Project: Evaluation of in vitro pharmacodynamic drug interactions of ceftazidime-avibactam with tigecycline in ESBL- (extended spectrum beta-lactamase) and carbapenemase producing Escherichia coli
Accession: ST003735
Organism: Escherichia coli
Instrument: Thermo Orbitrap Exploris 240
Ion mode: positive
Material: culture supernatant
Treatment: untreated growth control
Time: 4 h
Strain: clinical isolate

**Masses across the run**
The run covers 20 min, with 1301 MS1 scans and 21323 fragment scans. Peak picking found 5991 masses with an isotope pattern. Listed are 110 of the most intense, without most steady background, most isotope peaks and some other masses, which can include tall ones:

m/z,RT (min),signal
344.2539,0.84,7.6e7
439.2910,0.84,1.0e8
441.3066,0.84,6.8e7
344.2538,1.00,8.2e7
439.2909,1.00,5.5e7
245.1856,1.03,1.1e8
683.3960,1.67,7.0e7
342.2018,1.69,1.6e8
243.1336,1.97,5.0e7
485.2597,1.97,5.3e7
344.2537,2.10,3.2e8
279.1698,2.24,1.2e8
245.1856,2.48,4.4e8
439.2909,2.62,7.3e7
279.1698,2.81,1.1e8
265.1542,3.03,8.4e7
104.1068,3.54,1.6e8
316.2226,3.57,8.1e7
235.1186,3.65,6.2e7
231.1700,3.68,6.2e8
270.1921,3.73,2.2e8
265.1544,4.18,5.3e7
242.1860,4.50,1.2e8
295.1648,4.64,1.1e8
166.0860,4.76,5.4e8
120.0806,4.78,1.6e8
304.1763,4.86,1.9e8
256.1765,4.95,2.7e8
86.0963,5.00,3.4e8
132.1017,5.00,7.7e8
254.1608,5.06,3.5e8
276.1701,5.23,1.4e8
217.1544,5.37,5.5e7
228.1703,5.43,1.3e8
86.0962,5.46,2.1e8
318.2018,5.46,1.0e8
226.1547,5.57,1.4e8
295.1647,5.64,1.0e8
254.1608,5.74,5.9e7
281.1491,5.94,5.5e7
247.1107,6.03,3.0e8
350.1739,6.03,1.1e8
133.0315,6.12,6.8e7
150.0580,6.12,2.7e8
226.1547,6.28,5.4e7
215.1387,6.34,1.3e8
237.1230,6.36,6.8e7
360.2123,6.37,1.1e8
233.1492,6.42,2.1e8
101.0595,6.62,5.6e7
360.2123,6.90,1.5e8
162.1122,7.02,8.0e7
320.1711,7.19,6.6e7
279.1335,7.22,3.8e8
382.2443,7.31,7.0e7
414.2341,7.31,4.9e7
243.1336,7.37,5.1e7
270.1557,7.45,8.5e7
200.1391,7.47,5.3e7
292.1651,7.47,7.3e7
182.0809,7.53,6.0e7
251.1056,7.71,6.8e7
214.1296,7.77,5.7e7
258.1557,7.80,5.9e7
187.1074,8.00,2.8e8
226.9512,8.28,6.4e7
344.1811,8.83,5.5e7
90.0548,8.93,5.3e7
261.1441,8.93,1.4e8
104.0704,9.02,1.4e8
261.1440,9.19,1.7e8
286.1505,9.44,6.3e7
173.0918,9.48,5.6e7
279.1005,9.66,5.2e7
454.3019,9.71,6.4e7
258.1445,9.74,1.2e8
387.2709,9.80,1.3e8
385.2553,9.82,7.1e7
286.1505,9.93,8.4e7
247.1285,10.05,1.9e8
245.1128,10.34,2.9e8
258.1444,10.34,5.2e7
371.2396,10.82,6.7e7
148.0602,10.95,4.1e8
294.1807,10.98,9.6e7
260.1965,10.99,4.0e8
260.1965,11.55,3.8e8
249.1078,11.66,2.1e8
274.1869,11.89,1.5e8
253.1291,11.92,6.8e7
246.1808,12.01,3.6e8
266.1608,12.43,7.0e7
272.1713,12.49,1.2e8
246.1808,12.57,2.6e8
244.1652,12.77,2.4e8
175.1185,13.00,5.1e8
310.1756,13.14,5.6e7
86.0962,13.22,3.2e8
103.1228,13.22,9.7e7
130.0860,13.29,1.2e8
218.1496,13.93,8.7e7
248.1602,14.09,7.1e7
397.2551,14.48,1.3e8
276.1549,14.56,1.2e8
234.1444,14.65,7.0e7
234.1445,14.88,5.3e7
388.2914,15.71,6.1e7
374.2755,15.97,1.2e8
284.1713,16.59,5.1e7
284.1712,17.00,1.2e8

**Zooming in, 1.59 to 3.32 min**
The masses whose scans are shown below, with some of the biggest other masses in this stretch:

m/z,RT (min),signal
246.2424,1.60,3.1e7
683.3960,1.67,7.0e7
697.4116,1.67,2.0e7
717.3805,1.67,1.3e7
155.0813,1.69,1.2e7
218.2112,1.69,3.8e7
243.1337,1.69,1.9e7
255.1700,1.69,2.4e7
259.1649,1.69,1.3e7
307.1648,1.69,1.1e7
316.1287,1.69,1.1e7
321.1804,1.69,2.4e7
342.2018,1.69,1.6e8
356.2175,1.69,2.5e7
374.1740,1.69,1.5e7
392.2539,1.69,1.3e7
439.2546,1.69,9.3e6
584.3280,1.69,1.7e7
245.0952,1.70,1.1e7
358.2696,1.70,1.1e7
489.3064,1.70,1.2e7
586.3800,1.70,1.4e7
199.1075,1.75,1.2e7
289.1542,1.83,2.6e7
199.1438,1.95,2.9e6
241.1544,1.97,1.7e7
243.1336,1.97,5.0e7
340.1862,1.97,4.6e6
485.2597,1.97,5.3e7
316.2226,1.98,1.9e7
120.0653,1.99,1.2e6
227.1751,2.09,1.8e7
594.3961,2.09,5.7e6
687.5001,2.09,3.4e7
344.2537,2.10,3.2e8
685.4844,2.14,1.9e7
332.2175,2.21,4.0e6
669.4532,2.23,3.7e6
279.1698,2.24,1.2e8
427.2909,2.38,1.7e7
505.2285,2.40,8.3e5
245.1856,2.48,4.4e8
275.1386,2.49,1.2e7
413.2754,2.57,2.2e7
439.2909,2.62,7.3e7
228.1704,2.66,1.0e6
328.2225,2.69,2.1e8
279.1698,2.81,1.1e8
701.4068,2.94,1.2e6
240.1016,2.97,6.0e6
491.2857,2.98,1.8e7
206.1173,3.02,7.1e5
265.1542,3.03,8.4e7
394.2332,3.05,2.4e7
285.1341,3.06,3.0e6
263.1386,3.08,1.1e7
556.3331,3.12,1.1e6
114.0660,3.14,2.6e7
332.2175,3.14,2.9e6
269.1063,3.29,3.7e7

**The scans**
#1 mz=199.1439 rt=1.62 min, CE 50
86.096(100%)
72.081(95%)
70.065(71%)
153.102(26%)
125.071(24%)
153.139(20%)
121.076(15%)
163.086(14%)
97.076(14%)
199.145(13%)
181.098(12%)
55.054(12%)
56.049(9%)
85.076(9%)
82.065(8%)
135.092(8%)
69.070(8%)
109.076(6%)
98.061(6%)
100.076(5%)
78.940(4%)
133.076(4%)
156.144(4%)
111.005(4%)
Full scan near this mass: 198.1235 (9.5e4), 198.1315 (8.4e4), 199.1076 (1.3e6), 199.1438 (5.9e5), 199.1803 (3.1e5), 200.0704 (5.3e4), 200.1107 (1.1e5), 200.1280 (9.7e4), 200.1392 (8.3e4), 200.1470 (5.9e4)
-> The ion is C10H19N2O2+. (p = 1.00).
Candidates for C10H18N2O2 [M+H]+, with the chance of each:
  3,6-Diisopropylpiperazine-2,5-dione, CC(C)C1NC(=O)C(C(C)C)NC1=O 0.22
  3-propan-2-yl-6-propylpiperazine-2,5-dione, CCCC1NC(=O)C(C(C)C)NC1=O 0.14
  not listed 0.64
Annotated peaks:
  m/z 55.054 C4H7+
  m/z 56.049 C3H6N+
  m/z 69.070 C5H9+
  m/z 70.065 C4H8N+
  m/z 72.081 C4H10N+
  m/z 82.065 C5H8N+
  m/z 85.076 C4H9N2+
  m/z 86.096 C5H12N+
  m/z 97.076 C5H9N2+
  m/z 98.061 C5H8NO+
  m/z 100.076 C5H10NO+ (loss of C5H9NO)
  m/z 109.076 C6H9N2+ (loss of C4H10O2)
  m/z 121.076 C7H9N2+
  m/z 125.071 C6H9N2O+ (loss of C4H10O)
  m/z 135.092 C8H11N2+
  m/z 153.102 C8H13N2O+ (loss of C2H6O)
  m/z 153.139 C9H17N2+ (loss of CH2O2)
  m/z 199.145 C10H19N2O2+ (precursor)

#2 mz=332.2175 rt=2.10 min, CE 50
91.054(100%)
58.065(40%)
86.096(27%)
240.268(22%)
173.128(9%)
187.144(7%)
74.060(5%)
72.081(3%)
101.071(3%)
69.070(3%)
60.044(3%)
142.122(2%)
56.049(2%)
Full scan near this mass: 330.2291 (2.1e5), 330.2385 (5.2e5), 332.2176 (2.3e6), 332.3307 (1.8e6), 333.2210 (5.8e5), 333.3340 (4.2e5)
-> C15H30N3O5+; most likely C15H29N3O5 as [M+H]+. No structure assigned. A better scan would help confirm this. (p = 0.92).
Candidates for C15H29N3O5 [M+H]+, with the chance of each:
  Ile-Thr-Val, CCC(C)C(N)C(=O)NC(C(=O)NC(C(=O)O)C(C)C)C(C)O 0.45
  Leu-Thr-Val, CC(C)CC(N)C(=O)NC(C(=O)NC(C(=O)O)C(C)C)C(C)O 0.07
  not listed 0.48
Annotated peaks:
  m/z 58.065 C3H8N+
  m/z 74.060 C3H8NO+
  m/z 86.096 C5H12N+
  m/z 91.054 C7H7+
  m/z 173.128 C8H17N2O2+
  m/z 187.144 C9H19N2O2+

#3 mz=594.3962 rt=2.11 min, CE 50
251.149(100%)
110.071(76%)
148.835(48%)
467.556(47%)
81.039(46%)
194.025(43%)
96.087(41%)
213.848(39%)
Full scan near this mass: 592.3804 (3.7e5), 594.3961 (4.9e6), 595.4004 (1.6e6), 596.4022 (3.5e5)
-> Ion formula probably C29H52N7O6+. A better scan would help confirm this. Much of the strong signal is not assigned to this ion.

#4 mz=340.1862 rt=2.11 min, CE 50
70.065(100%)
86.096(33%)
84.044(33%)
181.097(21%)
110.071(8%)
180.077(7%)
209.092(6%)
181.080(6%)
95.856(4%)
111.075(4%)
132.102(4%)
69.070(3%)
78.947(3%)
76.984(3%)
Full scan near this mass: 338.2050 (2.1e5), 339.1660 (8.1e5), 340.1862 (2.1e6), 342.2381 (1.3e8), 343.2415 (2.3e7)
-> Tentatively CCC(C)C(NC(=O)C1CCC(=O)N1)C(=O)N1CCCC1C(=O)O or a related isomer (C16H25N3O5, [M+H]+). (p = 0.50).
Candidates for C16H25N3O5 [M+H]+, with the chance of each:
  CCC(C)C(NC(=O)C1CCC(=O)N1)C(=O)N1CCCC1C(=O)O 0.06
  CC(C)CC(NC(=O)C1CCCN1C(=O)C1CCC(=O)N1)C(=O)O (in silico) 0.03
  CCC(C)C(NC(=O)C1CCCN1C(=O)C1CCC(=O)N1)C(=O)O (in silico) 0.03
  not listed 0.88
Annotated peaks:
  m/z 70.065 C4H8N+
  m/z 84.044 C4H6NO+
  m/z 86.096 C5H12N+
  m/z 110.071 C5H8N3+
  m/z 180.077 C8H10N3O2+
  m/z 181.097 C9H13N2O2+
  m/z 209.092 C10H13N2O3+

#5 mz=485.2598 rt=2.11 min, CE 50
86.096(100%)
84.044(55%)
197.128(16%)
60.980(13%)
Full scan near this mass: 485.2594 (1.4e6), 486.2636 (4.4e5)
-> Ion formula probably C22H37N4O8+. (p = 0.72).
Annotated peaks:
  m/z 84.044 C4H6NO+
  m/z 86.096 C5H12N+
  m/z 197.128 C10H17N2O2+

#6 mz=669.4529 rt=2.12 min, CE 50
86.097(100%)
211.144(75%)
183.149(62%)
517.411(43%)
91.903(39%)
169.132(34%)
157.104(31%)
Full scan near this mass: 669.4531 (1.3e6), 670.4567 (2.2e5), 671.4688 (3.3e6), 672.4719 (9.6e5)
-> Ion formula probably C33H61N6O8+. A better scan would help confirm this. (p = 0.71).
Annotated peaks:
  m/z 86.097 C5H12N+
  m/z 183.149 C10H19N2O+
  m/z 211.144 C11H19N2O2+
  m/z 517.411 C30H53N4O3+

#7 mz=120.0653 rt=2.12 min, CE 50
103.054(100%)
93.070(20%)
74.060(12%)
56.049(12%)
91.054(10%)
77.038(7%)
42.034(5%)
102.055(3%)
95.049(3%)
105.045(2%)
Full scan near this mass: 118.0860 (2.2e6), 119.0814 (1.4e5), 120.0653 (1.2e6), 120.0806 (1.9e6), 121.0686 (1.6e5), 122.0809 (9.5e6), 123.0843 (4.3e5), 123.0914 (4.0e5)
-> The ion is C4H10NO3+. The spectrum may be mixed.

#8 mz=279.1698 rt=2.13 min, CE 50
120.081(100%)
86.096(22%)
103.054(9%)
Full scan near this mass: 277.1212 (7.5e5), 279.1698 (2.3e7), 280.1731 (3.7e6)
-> Tentatively H-Phe-Leu-OH, CC(C)CC(NC(=O)C(N)Cc1ccccc1)C(=O)O or a related isomer (C15H22N2O3, [M+H]+). (p = 0.55). Class: Carboxylic acids and derivatives.
Annotated peaks:
  m/z 86.096 C5H12N+
  m/z 103.054 C8H7+
  m/z 120.081 C8H10N+

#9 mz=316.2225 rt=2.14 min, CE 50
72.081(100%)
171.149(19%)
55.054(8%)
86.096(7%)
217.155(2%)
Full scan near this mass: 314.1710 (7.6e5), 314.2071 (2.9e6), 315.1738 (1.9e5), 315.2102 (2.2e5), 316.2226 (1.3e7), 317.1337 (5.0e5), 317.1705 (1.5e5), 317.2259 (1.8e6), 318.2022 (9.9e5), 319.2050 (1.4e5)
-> Likely CC(C)C(N)C(=O)NC(C(=O)NC(C(=O)O)C(C)C)C(C)C or a close isomer (C15H29N3O4, [M+H]+). (p = 0.77). Class: Polypeptides.
Annotated peaks:
  m/z 55.054 C4H7+
  m/z 72.081 C4H10N+
  m/z 86.096 C5H12N+
  m/z 171.149 C9H19N2O+

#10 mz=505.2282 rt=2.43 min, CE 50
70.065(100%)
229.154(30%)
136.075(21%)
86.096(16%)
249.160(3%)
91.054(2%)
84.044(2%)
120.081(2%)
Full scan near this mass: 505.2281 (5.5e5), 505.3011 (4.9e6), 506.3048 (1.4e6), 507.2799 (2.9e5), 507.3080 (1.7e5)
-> Low-mass fragments fit 136.075 C8H10NO+, 86.096 C5H12N+, 70.065 C4H8N+. Possible markers: 136.075 (tyrosine immonium), 86.096 (leucine or isoleucine immonium), 70.065 (proline immonium). Candidate ion formulas, none certain: C24H33N4O8+, score 0.37. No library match. The spectrum may be mixed.

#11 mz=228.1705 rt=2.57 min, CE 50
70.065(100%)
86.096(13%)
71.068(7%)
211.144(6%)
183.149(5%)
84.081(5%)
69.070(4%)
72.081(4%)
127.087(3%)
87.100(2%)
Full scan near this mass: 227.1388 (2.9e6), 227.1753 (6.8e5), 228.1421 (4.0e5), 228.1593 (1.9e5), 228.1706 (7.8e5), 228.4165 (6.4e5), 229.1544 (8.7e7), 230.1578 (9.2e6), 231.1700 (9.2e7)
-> Low-mass fragments fit 86.096 C5H12N+, 84.081 C5H10N+, 70.065 C4H8N+. Possible markers: 70.065 (proline immonium). No formula scored well. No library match. The spectrum may be mixed.

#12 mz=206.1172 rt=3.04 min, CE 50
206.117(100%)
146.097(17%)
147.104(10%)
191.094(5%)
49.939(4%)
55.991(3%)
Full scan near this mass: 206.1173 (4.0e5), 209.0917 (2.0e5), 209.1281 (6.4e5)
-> C12H16NO2+; most likely C12H15NO2 as [M+H]+. No structure assigned. (p = 0.79).
Candidates for C12H15NO2 [M+H]+, with the chance of each:
  3-(3,4-dihydro-2H-quinolin-1-yl)propanoic acid, O=C(O)CCN1CCCc2ccccc21 0.10
  not listed 0.90
Annotated peaks:
  m/z 146.097 C10H12N+ (loss of C2H4O2)
  m/z 147.104 C10H13N+•
  m/z 191.094 C11H13NO2+•
  m/z 206.117 C12H16NO2+ (precursor)

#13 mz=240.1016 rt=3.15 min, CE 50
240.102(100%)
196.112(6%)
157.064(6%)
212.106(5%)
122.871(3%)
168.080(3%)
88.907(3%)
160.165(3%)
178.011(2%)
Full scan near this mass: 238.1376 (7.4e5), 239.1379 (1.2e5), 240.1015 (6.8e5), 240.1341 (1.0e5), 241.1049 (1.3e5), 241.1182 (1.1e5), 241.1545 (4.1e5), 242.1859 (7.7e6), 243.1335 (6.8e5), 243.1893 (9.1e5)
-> Ion formula probably C15H14NO2+. (p = 0.70).
Candidates for C15H13NO2 [M+H]+, with the chance of each:
  3-(2,3-dihydro-1H-inden-5-yl)pyridine-4-carboxylic acid, O=C(O)c1ccncc1-c1ccc2c(c1)CCC2 0.11
  4-(2,3-dihydro-1H-inden-5-yl)pyridine-3-carboxylic acid, O=C(O)c1cnccc1-c1ccc2c(c1)CCC2 0.04
  not listed 0.85
Annotated peaks:
  m/z 157.064 C11H9O+ (loss of C4H5NO)
  m/z 168.080 C12H10N+ (loss of C3H4O2)
  m/z 196.112 C14H14N+ (loss of CO2)
  m/z 212.106 C14H14NO+ (loss of CO)
  m/z 240.102 C15H14NO2+ (precursor)

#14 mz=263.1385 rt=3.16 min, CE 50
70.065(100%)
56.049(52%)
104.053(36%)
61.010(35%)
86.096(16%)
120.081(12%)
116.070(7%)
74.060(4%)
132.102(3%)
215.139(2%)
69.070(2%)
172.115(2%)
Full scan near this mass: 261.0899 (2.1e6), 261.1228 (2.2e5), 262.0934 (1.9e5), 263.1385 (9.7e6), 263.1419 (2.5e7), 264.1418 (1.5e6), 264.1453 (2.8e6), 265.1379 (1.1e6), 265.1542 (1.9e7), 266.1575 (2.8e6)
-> Ion formula probably C14H19N2O3+. May be an in-source fragment. (p = 0.84) The spectrum may be mixed.
Annotated peaks:
  m/z 56.049 C3H6N+
  m/z 70.065 C4H8N+
  m/z 86.096 C5H12N+
  m/z 116.070 C5H10NO2+
  m/z 120.081 C8H10N+

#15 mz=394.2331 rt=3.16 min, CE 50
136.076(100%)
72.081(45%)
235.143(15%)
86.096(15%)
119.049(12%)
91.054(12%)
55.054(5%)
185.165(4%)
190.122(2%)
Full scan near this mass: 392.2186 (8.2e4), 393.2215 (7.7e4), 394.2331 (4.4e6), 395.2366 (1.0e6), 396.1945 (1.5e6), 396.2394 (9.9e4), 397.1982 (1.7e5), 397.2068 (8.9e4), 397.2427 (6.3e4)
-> Tentatively Tyr-Val-Leu, CC(C)CC(NC(=O)C(NC(=O)C(N)Cc1ccc(O)cc1)C(C)C)C(=O)O or a related isomer (C20H31N3O5, [M+H]+). (p = 0.52).
Candidates for C20H31N3O5 [M+H]+, with the chance of each:
  Tyr-Val-Leu, CC(C)CC(NC(=O)C(NC(=O)C(N)Cc1ccc(O)cc1)C(C)C)C(=O)O 0.25
  Tyr-Val-Ile, CCC(C)C(NC(=O)C(NC(=O)C(N)Cc1ccc(O)cc1)C(C)C)C(=O)O 0.07
  not listed 0.68
Annotated peaks:
  m/z 55.054 C4H7+
  m/z 72.081 C4H10N+
  m/z 86.096 C5H12N+
  m/z 91.054 C7H7+
  m/z 119.049 C8H7O+
  m/z 136.076 C8H10NO+
  m/z 235.143 C13H19N2O2+

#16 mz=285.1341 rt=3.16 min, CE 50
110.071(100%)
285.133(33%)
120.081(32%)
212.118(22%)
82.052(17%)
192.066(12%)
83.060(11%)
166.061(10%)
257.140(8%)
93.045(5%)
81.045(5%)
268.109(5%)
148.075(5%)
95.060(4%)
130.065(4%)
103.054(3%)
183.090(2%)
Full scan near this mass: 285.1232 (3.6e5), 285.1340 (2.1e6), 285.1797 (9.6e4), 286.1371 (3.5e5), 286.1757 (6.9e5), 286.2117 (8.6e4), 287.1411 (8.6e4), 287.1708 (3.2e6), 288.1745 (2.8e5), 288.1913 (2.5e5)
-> Likely CYCLO(-HIS-PHE), O=C1NC(Cc2cnc[nH]2)C(=O)NC1Cc1ccccc1 or a close isomer (C15H16N4O2, [M+H]+). (p = 0.71). Class: Carboxylic acids and derivatives.
Annotated peaks:
  m/z 81.045 C4H5N2+
  m/z 83.060 C4H7N2+
  m/z 93.045 C5H5N2+
  m/z 110.071 C5H8N3+
  m/z 120.081 C8H10N+
  m/z 148.075 C9H10NO+
  m/z 166.061 C7H8N3O2+
  m/z 212.118 C13H14N3+ (loss of C2H3NO2)
  m/z 257.140 C14H17N4O+ (loss of CO)
  m/z 285.133 C15H17N4O2+ (precursor)

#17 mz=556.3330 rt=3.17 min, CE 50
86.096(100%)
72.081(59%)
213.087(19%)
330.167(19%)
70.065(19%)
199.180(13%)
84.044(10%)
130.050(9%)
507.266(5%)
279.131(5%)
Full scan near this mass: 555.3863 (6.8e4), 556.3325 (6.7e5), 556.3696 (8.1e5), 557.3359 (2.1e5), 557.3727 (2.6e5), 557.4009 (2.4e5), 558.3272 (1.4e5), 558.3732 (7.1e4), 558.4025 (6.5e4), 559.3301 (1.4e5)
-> Low-mass fragments fit 130.050 C5H8NO3+, 86.096 C5H12N+, 84.044 C4H6NO+, 72.081 C4H10N+, 70.065 C4H8N+. Possible markers: 86.096 (leucine or isoleucine immonium), 70.065 (proline immonium). No formula scored well. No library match. The spectrum may be mixed.

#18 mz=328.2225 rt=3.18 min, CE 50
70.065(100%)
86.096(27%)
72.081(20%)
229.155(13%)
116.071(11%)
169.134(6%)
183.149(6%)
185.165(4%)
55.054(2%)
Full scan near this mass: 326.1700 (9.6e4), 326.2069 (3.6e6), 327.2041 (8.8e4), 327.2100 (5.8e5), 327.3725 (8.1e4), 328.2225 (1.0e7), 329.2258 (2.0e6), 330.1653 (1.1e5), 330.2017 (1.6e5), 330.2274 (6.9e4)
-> C16H30N3O4+; most likely C16H29N3O4 as [M+H]+. No structure assigned. (p = 0.94).
Candidates for C16H29N3O4 [M+H]+, with the chance of each:
  Ile-Pro-Val, CCC(C)C(N)C(=O)N1CCCC1C(=O)NC(C(=O)O)C(C)C 0.28
  Leu-Pro-Val, CC(C)CC(N)C(=O)N1CCCC1C(=O)NC(C(=O)O)C(C)C 0.10
  CCC(C)C(NC(=O)C1CCCN1C(=O)C(N)C(C)C)C(=O)O 0.03
  not listed 0.59
Annotated peaks:
  m/z 70.065 C4H8N+
  m/z 72.081 C4H10N+
  m/z 86.096 C5H12N+
  m/z 116.071 C5H10NO2+
  m/z 169.134 C9H17N2O+
  m/z 183.149 C10H19N2O+
  m/z 185.165 C10H21N2O+
  m/z 229.155 C11H21N2O3+ (loss of C5H9NO)

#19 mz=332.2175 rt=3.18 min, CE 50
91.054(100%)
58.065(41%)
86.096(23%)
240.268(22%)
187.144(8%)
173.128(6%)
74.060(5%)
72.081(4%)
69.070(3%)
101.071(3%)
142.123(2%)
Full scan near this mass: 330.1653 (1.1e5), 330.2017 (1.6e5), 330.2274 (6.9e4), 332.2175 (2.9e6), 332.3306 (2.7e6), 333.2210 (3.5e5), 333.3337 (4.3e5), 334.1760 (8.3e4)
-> C15H30N3O5+; most likely C15H29N3O5 as [M+H]+. No structure assigned. A better scan would help confirm this. (p = 0.92).
Candidates for C15H29N3O5 [M+H]+, with the chance of each:
  Ile-Thr-Val, CCC(C)C(N)C(=O)NC(C(=O)NC(C(=O)O)C(C)C)C(C)O 0.45
  Leu-Thr-Val, CC(C)CC(N)C(=O)NC(C(=O)NC(C(=O)O)C(C)C)C(C)O 0.07
  not listed 0.48
Annotated peaks:
  m/z 58.065 C3H8N+
  m/z 74.060 C3H8NO+
  m/z 86.096 C5H12N+
  m/z 91.054 C7H7+
  m/z 173.128 C8H17N2O2+
  m/z 187.144 C9H19N2O2+

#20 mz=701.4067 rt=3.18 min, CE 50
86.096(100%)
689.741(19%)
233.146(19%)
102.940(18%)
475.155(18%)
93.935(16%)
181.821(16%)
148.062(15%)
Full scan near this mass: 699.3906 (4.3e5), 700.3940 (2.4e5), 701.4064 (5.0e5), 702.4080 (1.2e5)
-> Low-mass fragments fit 148.062 C6H6N5+, 86.096 C5H12N+. Possible markers: 86.096 (leucine or isoleucine immonium). No formula scored well. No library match.

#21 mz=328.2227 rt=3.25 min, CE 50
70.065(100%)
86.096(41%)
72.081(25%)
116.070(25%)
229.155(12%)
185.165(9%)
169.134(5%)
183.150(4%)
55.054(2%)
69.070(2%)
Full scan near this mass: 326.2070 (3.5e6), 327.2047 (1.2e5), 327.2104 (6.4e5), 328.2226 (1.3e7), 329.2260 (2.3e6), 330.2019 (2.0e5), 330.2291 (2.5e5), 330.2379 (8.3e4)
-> C16H30N3O4+; most likely C16H29N3O4 as [M+H]+. No structure assigned. (p = 0.98). Class: Carboxylic acids and derivatives.
Candidates for C16H29N3O4 [M+H]+, with the chance of each:
  Ile-Val-Pro, CCC(C)C(N)C(=O)NC(C(=O)N1CCCC1C(=O)O)C(C)C 0.14
  Leu-Val-Pro, CC(C)CC(N)C(=O)NC(C(=O)N1CCCC1C(=O)O)C(C)C 0.06
  Val-Ile-Pro, CCC(C)C(NC(=O)C(N)C(C)C)C(=O)N1CCCC1C(=O)O 0.06
  not listed 0.74
Annotated peaks:
  m/z 70.065 C4H8N+
  m/z 72.081 C4H10N+
  m/z 86.096 C5H12N+
  m/z 116.070 C5H10NO2+
  m/z 169.134 C9H17N2O+
  m/z 185.165 C10H21N2O+
  m/z 229.155 C11H21N2O3+ (loss of C5H9NO)

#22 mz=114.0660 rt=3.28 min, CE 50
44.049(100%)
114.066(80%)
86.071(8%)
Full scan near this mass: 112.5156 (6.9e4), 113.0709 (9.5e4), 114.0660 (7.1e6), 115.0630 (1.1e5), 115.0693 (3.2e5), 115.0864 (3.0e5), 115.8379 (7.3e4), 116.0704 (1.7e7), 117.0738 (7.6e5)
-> [M+H]+ of C4H7N3O, probably Creatinine, CN1CC(=O)NC1=N. (p = 0.71).
Candidates for C4H7N3O [M+H]+, with the chance of each:
  Creatinine, CN1CC(=O)NC1=N 0.71
  not listed 0.29
Annotated peaks:
  m/z 44.049 C2H6N+ (loss of C2H2N2O)
  m/z 86.071 C3H8N3+ (loss of CO)
  m/z 114.066 C4H8N3O+ (precursor)

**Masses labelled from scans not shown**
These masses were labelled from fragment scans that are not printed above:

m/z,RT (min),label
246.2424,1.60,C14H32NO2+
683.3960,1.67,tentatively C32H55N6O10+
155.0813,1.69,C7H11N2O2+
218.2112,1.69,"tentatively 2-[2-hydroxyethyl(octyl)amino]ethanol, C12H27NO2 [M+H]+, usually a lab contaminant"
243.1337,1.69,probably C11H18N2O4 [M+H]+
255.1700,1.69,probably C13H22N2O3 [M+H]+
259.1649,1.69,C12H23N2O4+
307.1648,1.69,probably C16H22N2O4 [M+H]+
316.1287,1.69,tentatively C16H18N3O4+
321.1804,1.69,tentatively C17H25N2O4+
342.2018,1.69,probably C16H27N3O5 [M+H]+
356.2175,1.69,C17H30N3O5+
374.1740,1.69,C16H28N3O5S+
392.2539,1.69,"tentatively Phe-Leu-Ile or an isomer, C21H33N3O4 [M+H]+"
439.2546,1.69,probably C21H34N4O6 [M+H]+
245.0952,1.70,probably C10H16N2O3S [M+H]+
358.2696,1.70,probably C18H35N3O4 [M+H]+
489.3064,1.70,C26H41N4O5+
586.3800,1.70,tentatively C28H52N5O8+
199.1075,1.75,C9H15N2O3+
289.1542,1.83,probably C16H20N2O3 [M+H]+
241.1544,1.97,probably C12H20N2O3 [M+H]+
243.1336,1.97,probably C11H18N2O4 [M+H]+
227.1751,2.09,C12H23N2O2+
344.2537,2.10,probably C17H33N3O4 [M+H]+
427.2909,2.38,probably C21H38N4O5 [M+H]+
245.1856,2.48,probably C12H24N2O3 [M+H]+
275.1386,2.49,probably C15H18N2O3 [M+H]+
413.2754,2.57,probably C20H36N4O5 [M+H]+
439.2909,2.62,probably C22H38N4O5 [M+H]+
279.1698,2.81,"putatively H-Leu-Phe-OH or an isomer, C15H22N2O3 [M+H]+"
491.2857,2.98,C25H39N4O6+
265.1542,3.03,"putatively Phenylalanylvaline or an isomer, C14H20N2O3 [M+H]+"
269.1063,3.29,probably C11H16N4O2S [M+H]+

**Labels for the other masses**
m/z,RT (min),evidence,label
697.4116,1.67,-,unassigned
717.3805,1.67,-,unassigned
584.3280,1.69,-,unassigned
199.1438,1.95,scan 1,C10H19N2O2+
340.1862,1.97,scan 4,"tentatively CCC(C)C(NC(=O)C1CCC(=O)N1)C(=O)N1CCCC1C(=O)O or an isomer, C16H25N3O5 [M+H]+"
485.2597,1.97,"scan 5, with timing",probably [2M+H]+ of the molecule that gives 243.1336 (C11H18N2O4)
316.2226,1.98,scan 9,"likely CC(C)C(N)C(=O)NC(C(=O)NC(C(=O)O)C(C)C)C(C)C or an isomer, C15H29N3O4 [M+H]+"
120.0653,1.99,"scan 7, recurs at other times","probably C4H10NO3+ (the spectrum may be mixed) (perhaps background, or a peak's tail)"
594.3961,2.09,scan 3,tentatively C29H52N7O6+ (the spectrum may be mixed)
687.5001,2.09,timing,probably [2M+H]+ of the molecule that gives 344.2537 (C17H33N3O4)
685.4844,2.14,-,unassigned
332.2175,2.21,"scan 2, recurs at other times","probably C15H29N3O5 [M+H]+ (perhaps background, or a peak's tail)"
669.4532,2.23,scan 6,tentatively C33H61N6O8+
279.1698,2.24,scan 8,"tentatively H-Phe-Leu-OH or an isomer, C15H22N2O3 [M+H]+"
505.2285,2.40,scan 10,unassigned
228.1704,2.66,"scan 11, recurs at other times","unassigned (perhaps background, or a peak's tail)"
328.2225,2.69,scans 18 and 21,probably C16H29N3O4 [M+H]+
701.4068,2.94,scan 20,unassigned
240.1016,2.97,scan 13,tentatively C15H14NO2+
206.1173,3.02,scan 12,probably C12H15NO2 [M+H]+
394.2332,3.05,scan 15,"tentatively Tyr-Val-Leu or an isomer, C20H31N3O5 [M+H]+"
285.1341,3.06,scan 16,"likely CYCLO(-HIS-PHE) or an isomer, C15H16N4O2 [M+H]+"
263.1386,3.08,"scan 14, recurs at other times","tentatively C14H19N2O3+ (the spectrum may be mixed) (perhaps background, or a peak's tail)"
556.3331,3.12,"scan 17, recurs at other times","unassigned (perhaps background, or a peak's tail)"
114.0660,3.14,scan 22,"likely Creatinine, C4H7N3O [M+H]+"
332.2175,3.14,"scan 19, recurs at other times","probably C15H29N3O5 [M+H]+ (perhaps background, or a peak's tail)"

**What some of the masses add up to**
- At 1.97 min, 2 masses probably come from one molecule, C11H18N2O4: 243.1336 [M+H]+ and 485.2597 [2M+H]+.
- At 2.10 min, 2 masses probably come from one molecule, C17H33N3O4: 344.2537 [M+H]+ and 687.5001 [2M+H]+.